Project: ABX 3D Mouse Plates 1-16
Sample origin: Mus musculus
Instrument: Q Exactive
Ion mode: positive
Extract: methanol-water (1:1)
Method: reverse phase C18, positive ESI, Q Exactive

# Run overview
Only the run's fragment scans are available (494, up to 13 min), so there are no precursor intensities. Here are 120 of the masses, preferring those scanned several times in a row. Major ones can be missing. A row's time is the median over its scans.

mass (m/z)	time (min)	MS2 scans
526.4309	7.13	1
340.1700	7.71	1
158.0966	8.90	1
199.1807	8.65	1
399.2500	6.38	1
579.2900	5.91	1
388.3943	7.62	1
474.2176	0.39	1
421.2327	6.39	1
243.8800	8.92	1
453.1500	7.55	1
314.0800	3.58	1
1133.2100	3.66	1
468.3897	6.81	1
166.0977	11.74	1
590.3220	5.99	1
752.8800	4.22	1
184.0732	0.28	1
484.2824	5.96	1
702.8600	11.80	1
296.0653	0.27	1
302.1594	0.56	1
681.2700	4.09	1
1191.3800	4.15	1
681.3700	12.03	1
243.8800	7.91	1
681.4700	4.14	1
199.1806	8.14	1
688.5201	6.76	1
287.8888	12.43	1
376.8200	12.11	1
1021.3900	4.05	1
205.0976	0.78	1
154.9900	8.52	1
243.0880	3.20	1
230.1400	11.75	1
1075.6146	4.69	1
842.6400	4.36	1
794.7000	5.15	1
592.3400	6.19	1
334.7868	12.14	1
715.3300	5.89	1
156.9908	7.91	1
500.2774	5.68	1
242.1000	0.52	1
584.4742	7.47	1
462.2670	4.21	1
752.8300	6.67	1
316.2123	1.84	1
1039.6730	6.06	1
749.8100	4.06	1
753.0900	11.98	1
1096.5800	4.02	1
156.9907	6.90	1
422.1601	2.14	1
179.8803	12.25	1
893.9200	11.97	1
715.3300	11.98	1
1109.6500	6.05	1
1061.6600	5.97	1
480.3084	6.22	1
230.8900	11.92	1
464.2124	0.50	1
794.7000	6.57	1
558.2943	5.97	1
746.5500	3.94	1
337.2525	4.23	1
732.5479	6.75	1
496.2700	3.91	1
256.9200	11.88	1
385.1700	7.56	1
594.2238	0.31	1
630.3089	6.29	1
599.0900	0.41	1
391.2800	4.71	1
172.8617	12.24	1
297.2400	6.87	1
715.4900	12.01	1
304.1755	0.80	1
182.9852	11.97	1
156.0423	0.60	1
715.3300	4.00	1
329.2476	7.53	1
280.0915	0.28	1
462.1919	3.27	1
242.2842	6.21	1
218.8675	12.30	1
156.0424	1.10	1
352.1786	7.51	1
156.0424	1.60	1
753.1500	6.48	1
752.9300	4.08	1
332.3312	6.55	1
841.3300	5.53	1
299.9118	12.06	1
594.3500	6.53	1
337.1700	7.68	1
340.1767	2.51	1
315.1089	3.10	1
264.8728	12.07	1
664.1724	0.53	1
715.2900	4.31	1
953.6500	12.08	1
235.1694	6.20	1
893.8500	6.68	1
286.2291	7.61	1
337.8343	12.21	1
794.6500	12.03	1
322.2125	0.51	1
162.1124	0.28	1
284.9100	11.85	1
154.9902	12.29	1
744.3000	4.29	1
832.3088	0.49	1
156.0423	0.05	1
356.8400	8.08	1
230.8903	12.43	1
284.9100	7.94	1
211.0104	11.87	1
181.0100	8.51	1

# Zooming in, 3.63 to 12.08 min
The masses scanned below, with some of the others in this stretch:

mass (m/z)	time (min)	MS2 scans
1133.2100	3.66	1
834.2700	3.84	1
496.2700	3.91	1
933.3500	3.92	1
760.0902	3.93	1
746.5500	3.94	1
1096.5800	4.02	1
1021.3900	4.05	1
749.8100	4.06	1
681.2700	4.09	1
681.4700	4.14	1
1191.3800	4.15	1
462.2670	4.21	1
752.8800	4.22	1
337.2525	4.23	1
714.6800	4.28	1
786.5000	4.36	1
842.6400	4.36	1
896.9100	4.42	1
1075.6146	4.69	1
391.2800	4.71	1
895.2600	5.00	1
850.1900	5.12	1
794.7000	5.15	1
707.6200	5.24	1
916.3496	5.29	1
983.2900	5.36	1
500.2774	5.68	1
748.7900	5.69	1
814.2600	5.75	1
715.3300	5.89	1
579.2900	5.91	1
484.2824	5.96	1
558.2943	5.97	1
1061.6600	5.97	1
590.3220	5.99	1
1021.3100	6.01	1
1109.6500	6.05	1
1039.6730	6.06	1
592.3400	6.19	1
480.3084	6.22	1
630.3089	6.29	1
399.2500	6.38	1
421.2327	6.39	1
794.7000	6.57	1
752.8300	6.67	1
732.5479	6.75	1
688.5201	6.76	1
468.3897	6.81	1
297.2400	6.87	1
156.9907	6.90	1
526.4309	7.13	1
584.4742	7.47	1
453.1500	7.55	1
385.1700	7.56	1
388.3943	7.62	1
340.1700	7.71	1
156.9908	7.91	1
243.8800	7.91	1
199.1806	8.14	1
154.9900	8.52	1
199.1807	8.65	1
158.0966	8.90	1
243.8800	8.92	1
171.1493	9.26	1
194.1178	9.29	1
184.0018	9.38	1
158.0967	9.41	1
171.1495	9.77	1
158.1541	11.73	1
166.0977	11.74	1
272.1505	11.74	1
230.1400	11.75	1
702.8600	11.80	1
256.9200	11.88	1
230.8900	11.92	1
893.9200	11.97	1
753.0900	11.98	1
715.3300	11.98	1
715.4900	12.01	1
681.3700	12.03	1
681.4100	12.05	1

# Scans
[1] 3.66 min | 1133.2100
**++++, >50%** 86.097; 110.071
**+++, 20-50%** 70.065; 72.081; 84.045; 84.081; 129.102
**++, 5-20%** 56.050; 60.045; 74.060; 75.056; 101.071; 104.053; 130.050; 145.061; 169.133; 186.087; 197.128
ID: Fragments with one fitting formula: 129.102 C6H13N2O+, 110.071 C5H8N3+, 86.097 C5H12N+, 84.081 C5H10N+, 70.065 C4H8N+. Commonly read as 110.071 (histidine immonium), 86.097 (leucine or isoleucine immonium), 84.081 (lysine or pipecolate immonium), though other structures fit.

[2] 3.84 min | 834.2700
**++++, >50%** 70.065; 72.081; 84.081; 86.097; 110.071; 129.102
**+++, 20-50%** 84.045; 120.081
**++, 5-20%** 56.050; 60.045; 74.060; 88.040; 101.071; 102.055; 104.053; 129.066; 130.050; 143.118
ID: Fragments with one fitting formula: 129.102 C6H13N2O+, 86.097 C5H12N+, 84.081 C5H10N+, 72.081 C4H10N+, 70.065 C4H8N+. Commonly read as 86.097 (leucine or isoleucine immonium), 84.081 (lysine or pipecolate immonium), 70.065 (proline immonium), though other structures fit.

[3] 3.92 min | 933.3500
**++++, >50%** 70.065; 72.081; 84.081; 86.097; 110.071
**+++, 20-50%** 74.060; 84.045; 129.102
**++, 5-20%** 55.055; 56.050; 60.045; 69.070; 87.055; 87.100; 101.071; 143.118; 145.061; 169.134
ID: Fragments with one fitting formula: 110.071 C5H8N3+, 86.097 C5H12N+, 84.081 C5H10N+, 72.081 C4H10N+, 70.065 C4H8N+. Commonly read as 110.071 (histidine immonium), 86.097 (leucine or isoleucine immonium), 84.081 (lysine or pipecolate immonium), though other structures fit.

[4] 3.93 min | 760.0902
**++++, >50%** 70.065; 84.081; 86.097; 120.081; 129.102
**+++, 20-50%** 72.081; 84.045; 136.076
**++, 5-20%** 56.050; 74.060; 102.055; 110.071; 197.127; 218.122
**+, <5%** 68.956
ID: Fragments with one fitting formula: 129.102 C6H13N2O+, 120.081 C8H10N+, 86.097 C5H12N+, 84.081 C5H10N+, 70.065 C4H8N+. Commonly read as 120.081 (phenylalanine immonium), 86.097 (leucine or isoleucine immonium), 84.081 (lysine or pipecolate immonium), though other structures fit.

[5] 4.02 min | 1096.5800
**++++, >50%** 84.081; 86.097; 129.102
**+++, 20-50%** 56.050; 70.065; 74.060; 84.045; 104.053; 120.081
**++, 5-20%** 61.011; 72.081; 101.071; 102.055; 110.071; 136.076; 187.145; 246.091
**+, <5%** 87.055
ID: Fragments with one fitting formula: 129.102 C6H13N2O+, 86.097 C5H12N+, 84.081 C5H10N+, 70.065 C4H8N+, 56.050 C3H6N+. Commonly read as 86.097 (leucine or isoleucine immonium), 84.081 (lysine or pipecolate immonium), 70.065 (proline immonium), though other structures fit.

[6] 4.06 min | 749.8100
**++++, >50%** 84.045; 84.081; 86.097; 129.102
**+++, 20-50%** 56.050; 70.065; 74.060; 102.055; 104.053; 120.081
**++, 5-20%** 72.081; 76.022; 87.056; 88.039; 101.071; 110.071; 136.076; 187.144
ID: Fragments with one fitting formula: 129.102 C6H13N2O+, 102.055 C4H8NO2+, 86.097 C5H12N+, 84.081 C5H10N+, 84.045 C4H6NO+. Commonly read as 86.097 (leucine or isoleucine immonium), 84.081 (lysine or pipecolate immonium), 84.045 (glutamate or glutamine fragment), though other structures fit.

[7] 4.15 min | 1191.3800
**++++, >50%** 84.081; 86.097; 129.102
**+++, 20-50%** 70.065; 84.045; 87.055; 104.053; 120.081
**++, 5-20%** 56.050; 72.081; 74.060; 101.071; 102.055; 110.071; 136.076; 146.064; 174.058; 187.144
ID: Fragments with one fitting formula: 129.102 C6H13N2O+, 86.097 C5H12N+, 84.081 C5H10N+, 84.045 C4H6NO+, 70.065 C4H8N+. Commonly read as 86.097 (leucine or isoleucine immonium), 84.081 (lysine or pipecolate immonium), 84.045 (glutamate or glutamine fragment), though other structures fit.

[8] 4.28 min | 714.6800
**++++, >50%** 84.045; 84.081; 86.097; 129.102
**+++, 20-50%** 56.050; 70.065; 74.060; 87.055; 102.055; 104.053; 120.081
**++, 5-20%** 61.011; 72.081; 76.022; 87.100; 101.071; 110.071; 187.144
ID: Fragments with one fitting formula: 129.102 C6H13N2O+, 86.097 C5H12N+, 84.081 C5H10N+, 84.045 C4H6NO+, 74.060 C3H8NO+. Commonly read as 86.097 (leucine or isoleucine immonium), 84.081 (lysine or pipecolate immonium), 84.045 (glutamate or glutamine fragment), though other structures fit.

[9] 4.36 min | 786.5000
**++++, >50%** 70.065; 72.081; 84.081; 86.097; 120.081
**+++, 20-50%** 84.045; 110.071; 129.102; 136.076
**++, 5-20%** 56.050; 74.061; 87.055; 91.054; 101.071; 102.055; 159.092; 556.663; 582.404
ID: Fragments with one fitting formula: 120.081 C8H10N+, 86.097 C5H12N+, 84.081 C5H10N+, 72.081 C4H10N+, 70.065 C4H8N+. Commonly read as 120.081 (phenylalanine immonium), 86.097 (leucine or isoleucine immonium), 84.081 (lysine or pipecolate immonium), though other structures fit.

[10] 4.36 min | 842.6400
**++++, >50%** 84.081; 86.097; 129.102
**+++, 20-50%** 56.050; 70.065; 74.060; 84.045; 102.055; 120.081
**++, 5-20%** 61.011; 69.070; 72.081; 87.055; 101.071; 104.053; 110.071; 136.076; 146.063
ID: Fragments with one fitting formula: 129.102 C6H13N2O+, 86.097 C5H12N+, 84.081 C5H10N+, 84.045 C4H6NO+, 70.065 C4H8N+. Commonly read as 86.097 (leucine or isoleucine immonium), 84.081 (lysine or pipecolate immonium), 84.045 (glutamate or glutamine fragment), though other structures fit.

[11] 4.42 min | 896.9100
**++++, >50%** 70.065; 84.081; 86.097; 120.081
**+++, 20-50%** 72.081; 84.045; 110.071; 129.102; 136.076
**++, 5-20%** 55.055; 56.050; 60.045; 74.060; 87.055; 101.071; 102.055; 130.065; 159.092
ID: Fragments with one fitting formula: 120.081 C8H10N+, 86.097 C5H12N+, 84.081 C5H10N+, 84.045 C4H6NO+, 70.065 C4H8N+. Commonly read as 120.081 (phenylalanine immonium), 86.097 (leucine or isoleucine immonium), 84.081 (lysine or pipecolate immonium), though other structures fit.

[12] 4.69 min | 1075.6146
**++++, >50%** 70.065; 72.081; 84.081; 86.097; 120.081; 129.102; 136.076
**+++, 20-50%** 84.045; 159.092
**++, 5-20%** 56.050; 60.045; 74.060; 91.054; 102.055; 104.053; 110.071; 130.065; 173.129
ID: Fragments with one fitting formula: 136.076 C8H10NO+, 120.081 C8H10N+, 86.097 C5H12N+, 84.081 C5H10N+, 70.065 C4H8N+. Commonly read as 136.076 (tyrosine immonium), 120.081 (phenylalanine immonium), 86.097 (leucine or isoleucine immonium), though other structures fit.

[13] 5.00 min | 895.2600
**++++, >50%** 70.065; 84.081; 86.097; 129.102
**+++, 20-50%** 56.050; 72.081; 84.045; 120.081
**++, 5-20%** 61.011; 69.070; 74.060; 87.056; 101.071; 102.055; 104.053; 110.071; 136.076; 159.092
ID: Fragments with one fitting formula: 129.102 C6H13N2O+, 86.097 C5H12N+, 84.081 C5H10N+, 72.081 C4H10N+, 70.065 C4H8N+. Commonly read as 86.097 (leucine or isoleucine immonium), 84.081 (lysine or pipecolate immonium), 70.065 (proline immonium), though other structures fit.

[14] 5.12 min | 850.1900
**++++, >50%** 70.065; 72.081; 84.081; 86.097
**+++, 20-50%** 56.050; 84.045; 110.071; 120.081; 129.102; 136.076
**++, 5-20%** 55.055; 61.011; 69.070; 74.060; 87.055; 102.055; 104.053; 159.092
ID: Fragments with one fitting formula: 120.081 C8H10N+, 86.097 C5H12N+, 84.081 C5H10N+, 72.081 C4H10N+, 70.065 C4H8N+. Commonly read as 120.081 (phenylalanine immonium), 86.097 (leucine or isoleucine immonium), 84.081 (lysine or pipecolate immonium), though other structures fit.

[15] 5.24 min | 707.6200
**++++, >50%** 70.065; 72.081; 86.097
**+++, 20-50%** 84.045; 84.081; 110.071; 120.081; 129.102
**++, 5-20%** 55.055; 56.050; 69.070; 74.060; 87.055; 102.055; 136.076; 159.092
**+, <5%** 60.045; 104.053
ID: Fragments with one fitting formula: 120.081 C8H10N+, 86.097 C5H12N+, 84.081 C5H10N+, 72.081 C4H10N+, 70.065 C4H8N+. Commonly read as 120.081 (phenylalanine immonium), 86.097 (leucine or isoleucine immonium), 84.081 (lysine or pipecolate immonium), though other structures fit.

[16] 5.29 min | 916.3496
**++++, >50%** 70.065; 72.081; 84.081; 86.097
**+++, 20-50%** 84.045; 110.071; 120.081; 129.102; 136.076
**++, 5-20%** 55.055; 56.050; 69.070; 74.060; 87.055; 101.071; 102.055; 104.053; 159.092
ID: Fragments with one fitting formula: 110.071 C5H8N3+, 86.097 C5H12N+, 84.081 C5H10N+, 72.081 C4H10N+, 70.065 C4H8N+. Commonly read as 110.071 (histidine immonium), 86.097 (leucine or isoleucine immonium), 84.081 (lysine or pipecolate immonium), though other structures fit.

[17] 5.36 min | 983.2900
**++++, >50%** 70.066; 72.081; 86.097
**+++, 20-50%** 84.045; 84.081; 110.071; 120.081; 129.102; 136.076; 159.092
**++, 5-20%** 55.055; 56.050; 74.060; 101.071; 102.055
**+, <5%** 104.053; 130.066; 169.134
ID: Fragments with one fitting formula: 120.081 C8H10N+, 86.097 C5H12N+, 84.081 C5H10N+, 72.081 C4H10N+, 70.066 C4H8N+. Commonly read as 120.081 (phenylalanine immonium), 86.097 (leucine or isoleucine immonium), 84.081 (lysine or pipecolate immonium), though other structures fit.

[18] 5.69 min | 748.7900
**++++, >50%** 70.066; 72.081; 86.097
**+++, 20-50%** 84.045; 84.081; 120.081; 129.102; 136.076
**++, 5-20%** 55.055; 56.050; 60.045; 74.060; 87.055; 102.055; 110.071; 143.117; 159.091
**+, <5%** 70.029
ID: Formula candidates: C50H102NO2+ 0.78. Fragments with one fitting formula: 120.081 C8H10N+, 86.097 C5H12N+, 84.081 C5H10N+, 72.081 C4H10N+, 70.066 C4H8N+. Commonly read as 120.081 (phenylalanine immonium), 86.097 (leucine or isoleucine immonium), 84.081 (lysine or pipecolate immonium), though other structures fit.

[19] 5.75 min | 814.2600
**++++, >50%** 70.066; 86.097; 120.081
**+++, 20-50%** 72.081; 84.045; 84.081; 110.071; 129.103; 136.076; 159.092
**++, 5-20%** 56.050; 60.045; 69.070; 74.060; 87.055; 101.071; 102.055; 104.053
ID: Fragments with one fitting formula: 120.081 C8H10N+, 86.097 C5H12N+, 84.045 C4H6NO+, 72.081 C4H10N+, 70.066 C4H8N+. Commonly read as 120.081 (phenylalanine immonium), 86.097 (leucine or isoleucine immonium), 84.045 (glutamate or glutamine fragment), though other structures fit.

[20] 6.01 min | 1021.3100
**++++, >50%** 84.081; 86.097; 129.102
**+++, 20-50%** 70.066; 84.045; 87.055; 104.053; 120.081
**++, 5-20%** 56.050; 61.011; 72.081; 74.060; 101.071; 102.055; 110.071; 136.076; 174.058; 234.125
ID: Fragments with one fitting formula: 129.102 C6H13N2O+, 86.097 C5H12N+, 84.081 C5H10N+, 84.045 C4H6NO+, 70.066 C4H8N+. Commonly read as 86.097 (leucine or isoleucine immonium), 84.081 (lysine or pipecolate immonium), 84.045 (glutamate or glutamine fragment), though other structures fit.

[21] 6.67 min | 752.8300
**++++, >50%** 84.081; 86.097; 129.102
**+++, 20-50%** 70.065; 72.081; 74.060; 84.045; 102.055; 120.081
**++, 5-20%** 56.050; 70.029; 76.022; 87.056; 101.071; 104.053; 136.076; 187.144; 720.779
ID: Fragments with one fitting formula: 129.102 C6H13N2O+, 86.097 C5H12N+, 84.081 C5H10N+, 84.045 C4H6NO+, 70.065 C4H8N+. Commonly read as 86.097 (leucine or isoleucine immonium), 84.081 (lysine or pipecolate immonium), 84.045 (glutamate or glutamine fragment), though other structures fit.

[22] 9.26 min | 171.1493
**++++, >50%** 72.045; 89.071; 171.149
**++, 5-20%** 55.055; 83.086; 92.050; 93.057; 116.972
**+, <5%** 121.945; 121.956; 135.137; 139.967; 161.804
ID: [M+H]+ of C9H18N2O; best candidate, uncertain: 3-Cyclohexyl-1,1-dimethylurea, CN(C)C(=O)NC1CCCCC1.
Possible structures for C9H18N2O [M+H]+ (probability): 0.58 3-Cyclohexyl-1,1-dimethylurea, CN(C)C(=O)NC1CCCCC1; 0.42 other

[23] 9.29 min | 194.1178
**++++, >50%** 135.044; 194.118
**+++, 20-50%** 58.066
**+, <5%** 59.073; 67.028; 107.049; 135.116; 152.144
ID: [M]+ of C11H16NO2; best candidate, uncertain: (4-carboxyphenyl)methyl-trimethylazanium, C[N+](C)(C)Cc1ccc(C(=O)O)cc1.
Possible structures for C11H16NO2 [M]+ (probability): 0.58 (4-carboxyphenyl)methyl-trimethylazanium, C[N+](C)(C)Cc1ccc(C(=O)O)cc1; 0.06 (3-carboxyphenyl)methyl-trimethylazanium, C[N+](C)(C)Cc1cccc(C(=O)O)c1; 0.36 other

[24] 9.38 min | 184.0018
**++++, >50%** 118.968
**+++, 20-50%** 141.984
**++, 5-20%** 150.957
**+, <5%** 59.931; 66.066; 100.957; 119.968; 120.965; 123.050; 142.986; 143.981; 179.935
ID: Likely inorganic or metal-containing ion.

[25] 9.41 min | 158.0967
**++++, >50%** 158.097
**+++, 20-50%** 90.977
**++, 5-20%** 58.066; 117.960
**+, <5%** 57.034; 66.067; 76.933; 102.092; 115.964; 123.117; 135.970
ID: Not annotated.

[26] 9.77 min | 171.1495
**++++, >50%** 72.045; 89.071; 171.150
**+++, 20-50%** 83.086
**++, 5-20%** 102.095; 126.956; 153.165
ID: Likely formula C9H18N2O ([M+H]+, ion C9H19N2O+).
Possible structures for C9H18N2O [M+H]+ (probability): 0.28 3-Cyclohexyl-1,1-dimethylurea, CN(C)C(=O)NC1CCCCC1; 0.72 other

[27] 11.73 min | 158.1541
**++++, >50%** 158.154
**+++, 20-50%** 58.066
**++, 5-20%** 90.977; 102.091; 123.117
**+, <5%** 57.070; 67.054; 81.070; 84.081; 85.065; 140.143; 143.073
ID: Likely 2,2,6,6-Tetramethyl-4-piperidinol, CC1(C)CC(O)CC(C)(C)N1 (C9H19NO, [M+H]+).
Possible structures for C9H19NO [M+H]+ (probability): 0.76 2,2,6,6-Tetramethyl-4-piperidinol, CC1(C)CC(O)CC(C)(C)N1; 0.24 other

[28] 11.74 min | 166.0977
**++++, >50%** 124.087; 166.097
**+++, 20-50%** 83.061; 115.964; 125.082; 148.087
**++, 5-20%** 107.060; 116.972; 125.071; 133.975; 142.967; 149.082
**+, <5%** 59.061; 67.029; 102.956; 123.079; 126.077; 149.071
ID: Likely formula C8H11N3O ([M+H]+, ion C8H12N3O+).
Possible structures for C8H11N3O [M+H]+ (probability): 0.09 N-(2,5-dimethylpyrimidin-4-yl)acetamide, CC(=O)Nc1nc(C)ncc1C (in silico); 0.04 CC(=O)Nc1cnc(C)nc1C (in silico); 0.04 CC(=O)Nc1nc(C)cnc1C (in silico); 0.83 other

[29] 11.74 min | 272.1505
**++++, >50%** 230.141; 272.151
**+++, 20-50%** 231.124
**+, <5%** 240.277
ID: Ion formula probably C14H18N5O+.

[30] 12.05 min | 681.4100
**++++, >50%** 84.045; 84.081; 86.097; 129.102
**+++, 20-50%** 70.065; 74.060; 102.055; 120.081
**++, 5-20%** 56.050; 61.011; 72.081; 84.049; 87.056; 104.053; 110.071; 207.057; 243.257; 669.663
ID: Fragments with one fitting formula: 129.102 C6H13N2O+, 86.097 C5H12N+, 84.081 C5H10N+, 84.045 C4H6NO+, 70.065 C4H8N+. Commonly read as 86.097 (leucine or isoleucine immonium), 84.081 (lysine or pipecolate immonium), 84.045 (glutamate or glutamine fragment), though other structures fit.

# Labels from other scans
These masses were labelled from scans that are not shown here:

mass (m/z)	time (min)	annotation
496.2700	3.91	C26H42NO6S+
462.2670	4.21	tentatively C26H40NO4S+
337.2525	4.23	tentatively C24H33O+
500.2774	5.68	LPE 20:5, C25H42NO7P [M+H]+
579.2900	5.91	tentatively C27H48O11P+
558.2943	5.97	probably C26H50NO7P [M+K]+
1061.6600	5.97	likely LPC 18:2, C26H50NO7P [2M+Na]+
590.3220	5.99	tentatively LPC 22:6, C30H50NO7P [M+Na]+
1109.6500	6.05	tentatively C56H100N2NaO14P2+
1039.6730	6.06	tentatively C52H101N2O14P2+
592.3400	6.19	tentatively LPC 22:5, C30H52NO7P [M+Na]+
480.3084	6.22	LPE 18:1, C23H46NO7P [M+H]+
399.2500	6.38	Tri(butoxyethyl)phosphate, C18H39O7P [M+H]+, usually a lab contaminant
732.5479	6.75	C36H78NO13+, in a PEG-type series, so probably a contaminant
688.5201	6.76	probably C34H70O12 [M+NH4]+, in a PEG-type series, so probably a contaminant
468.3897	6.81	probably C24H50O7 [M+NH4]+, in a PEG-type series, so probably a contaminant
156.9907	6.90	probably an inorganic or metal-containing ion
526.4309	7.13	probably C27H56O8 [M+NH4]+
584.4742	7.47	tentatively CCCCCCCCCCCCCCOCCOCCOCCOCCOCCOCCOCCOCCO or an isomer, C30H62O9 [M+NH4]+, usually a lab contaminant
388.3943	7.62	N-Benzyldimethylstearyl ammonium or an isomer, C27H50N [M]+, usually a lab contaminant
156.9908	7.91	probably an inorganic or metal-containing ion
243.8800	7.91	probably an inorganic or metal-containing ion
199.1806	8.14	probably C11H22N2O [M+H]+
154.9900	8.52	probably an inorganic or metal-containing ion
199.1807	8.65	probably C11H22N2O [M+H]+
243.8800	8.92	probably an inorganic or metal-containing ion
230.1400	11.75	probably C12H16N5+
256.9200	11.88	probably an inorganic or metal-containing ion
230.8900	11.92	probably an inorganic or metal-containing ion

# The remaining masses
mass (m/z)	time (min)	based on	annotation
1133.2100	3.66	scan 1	unlabelled
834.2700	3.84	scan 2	unlabelled
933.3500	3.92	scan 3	unlabelled
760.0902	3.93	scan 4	unlabelled
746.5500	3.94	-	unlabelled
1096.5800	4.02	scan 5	unlabelled
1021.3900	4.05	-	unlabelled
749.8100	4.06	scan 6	unlabelled
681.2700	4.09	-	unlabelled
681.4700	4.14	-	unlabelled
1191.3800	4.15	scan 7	unlabelled
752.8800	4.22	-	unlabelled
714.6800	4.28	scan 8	unlabelled
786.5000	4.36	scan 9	unlabelled
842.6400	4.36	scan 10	unlabelled
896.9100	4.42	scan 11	unlabelled
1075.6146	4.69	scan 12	unlabelled
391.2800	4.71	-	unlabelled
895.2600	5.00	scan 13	unlabelled
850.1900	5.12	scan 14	unlabelled
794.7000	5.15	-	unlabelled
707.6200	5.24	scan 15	unlabelled
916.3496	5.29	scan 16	unlabelled
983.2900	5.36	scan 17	unlabelled
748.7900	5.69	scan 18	unlabelled
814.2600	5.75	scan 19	unlabelled
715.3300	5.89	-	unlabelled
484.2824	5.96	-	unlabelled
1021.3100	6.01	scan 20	unlabelled
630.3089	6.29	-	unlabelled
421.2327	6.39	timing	probably [M+Na]+ of the molecule that gives 399.2500 (Tri(butoxyethyl)phosphate), usually a lab contaminant
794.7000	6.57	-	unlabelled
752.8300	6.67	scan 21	unlabelled
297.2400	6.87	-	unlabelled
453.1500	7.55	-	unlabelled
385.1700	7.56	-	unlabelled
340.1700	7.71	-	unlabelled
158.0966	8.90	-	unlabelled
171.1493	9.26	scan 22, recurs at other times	tentatively 3-Cyclohexyl-1,1-dimethylurea, C9H18N2O [M+H]+ (perhaps background, or a peak's tail)
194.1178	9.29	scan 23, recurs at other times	tentatively (4-carboxyphenyl)methyl-trimethylazanium, C11H16NO2 [M]+, usually a lab contaminant (perhaps background, or a peak's tail)
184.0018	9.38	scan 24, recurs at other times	probably an inorganic or metal-containing ion (perhaps background, or a peak's tail)
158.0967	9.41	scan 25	unlabelled
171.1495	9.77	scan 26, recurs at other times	probably C9H18N2O [M+H]+ (perhaps background, or a peak's tail)
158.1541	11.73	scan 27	likely 2,2,6,6-Tetramethyl-4-piperidinol, C9H19NO [M+H]+, usually a lab contaminant
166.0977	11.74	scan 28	probably C8H11N3O [M+H]+
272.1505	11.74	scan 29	tentatively C14H18N5O+
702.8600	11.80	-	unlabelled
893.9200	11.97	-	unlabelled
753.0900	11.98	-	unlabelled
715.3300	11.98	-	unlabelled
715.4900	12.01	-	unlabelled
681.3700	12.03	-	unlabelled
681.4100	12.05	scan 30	unlabelled

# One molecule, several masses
- At 6.38 min, 2 masses probably come from one molecule, Tri(butoxyethyl)phosphate (C18H39O7P), usually a lab contaminant: 399.2500 [M+H]+ and 421.2327 [M+Na]+.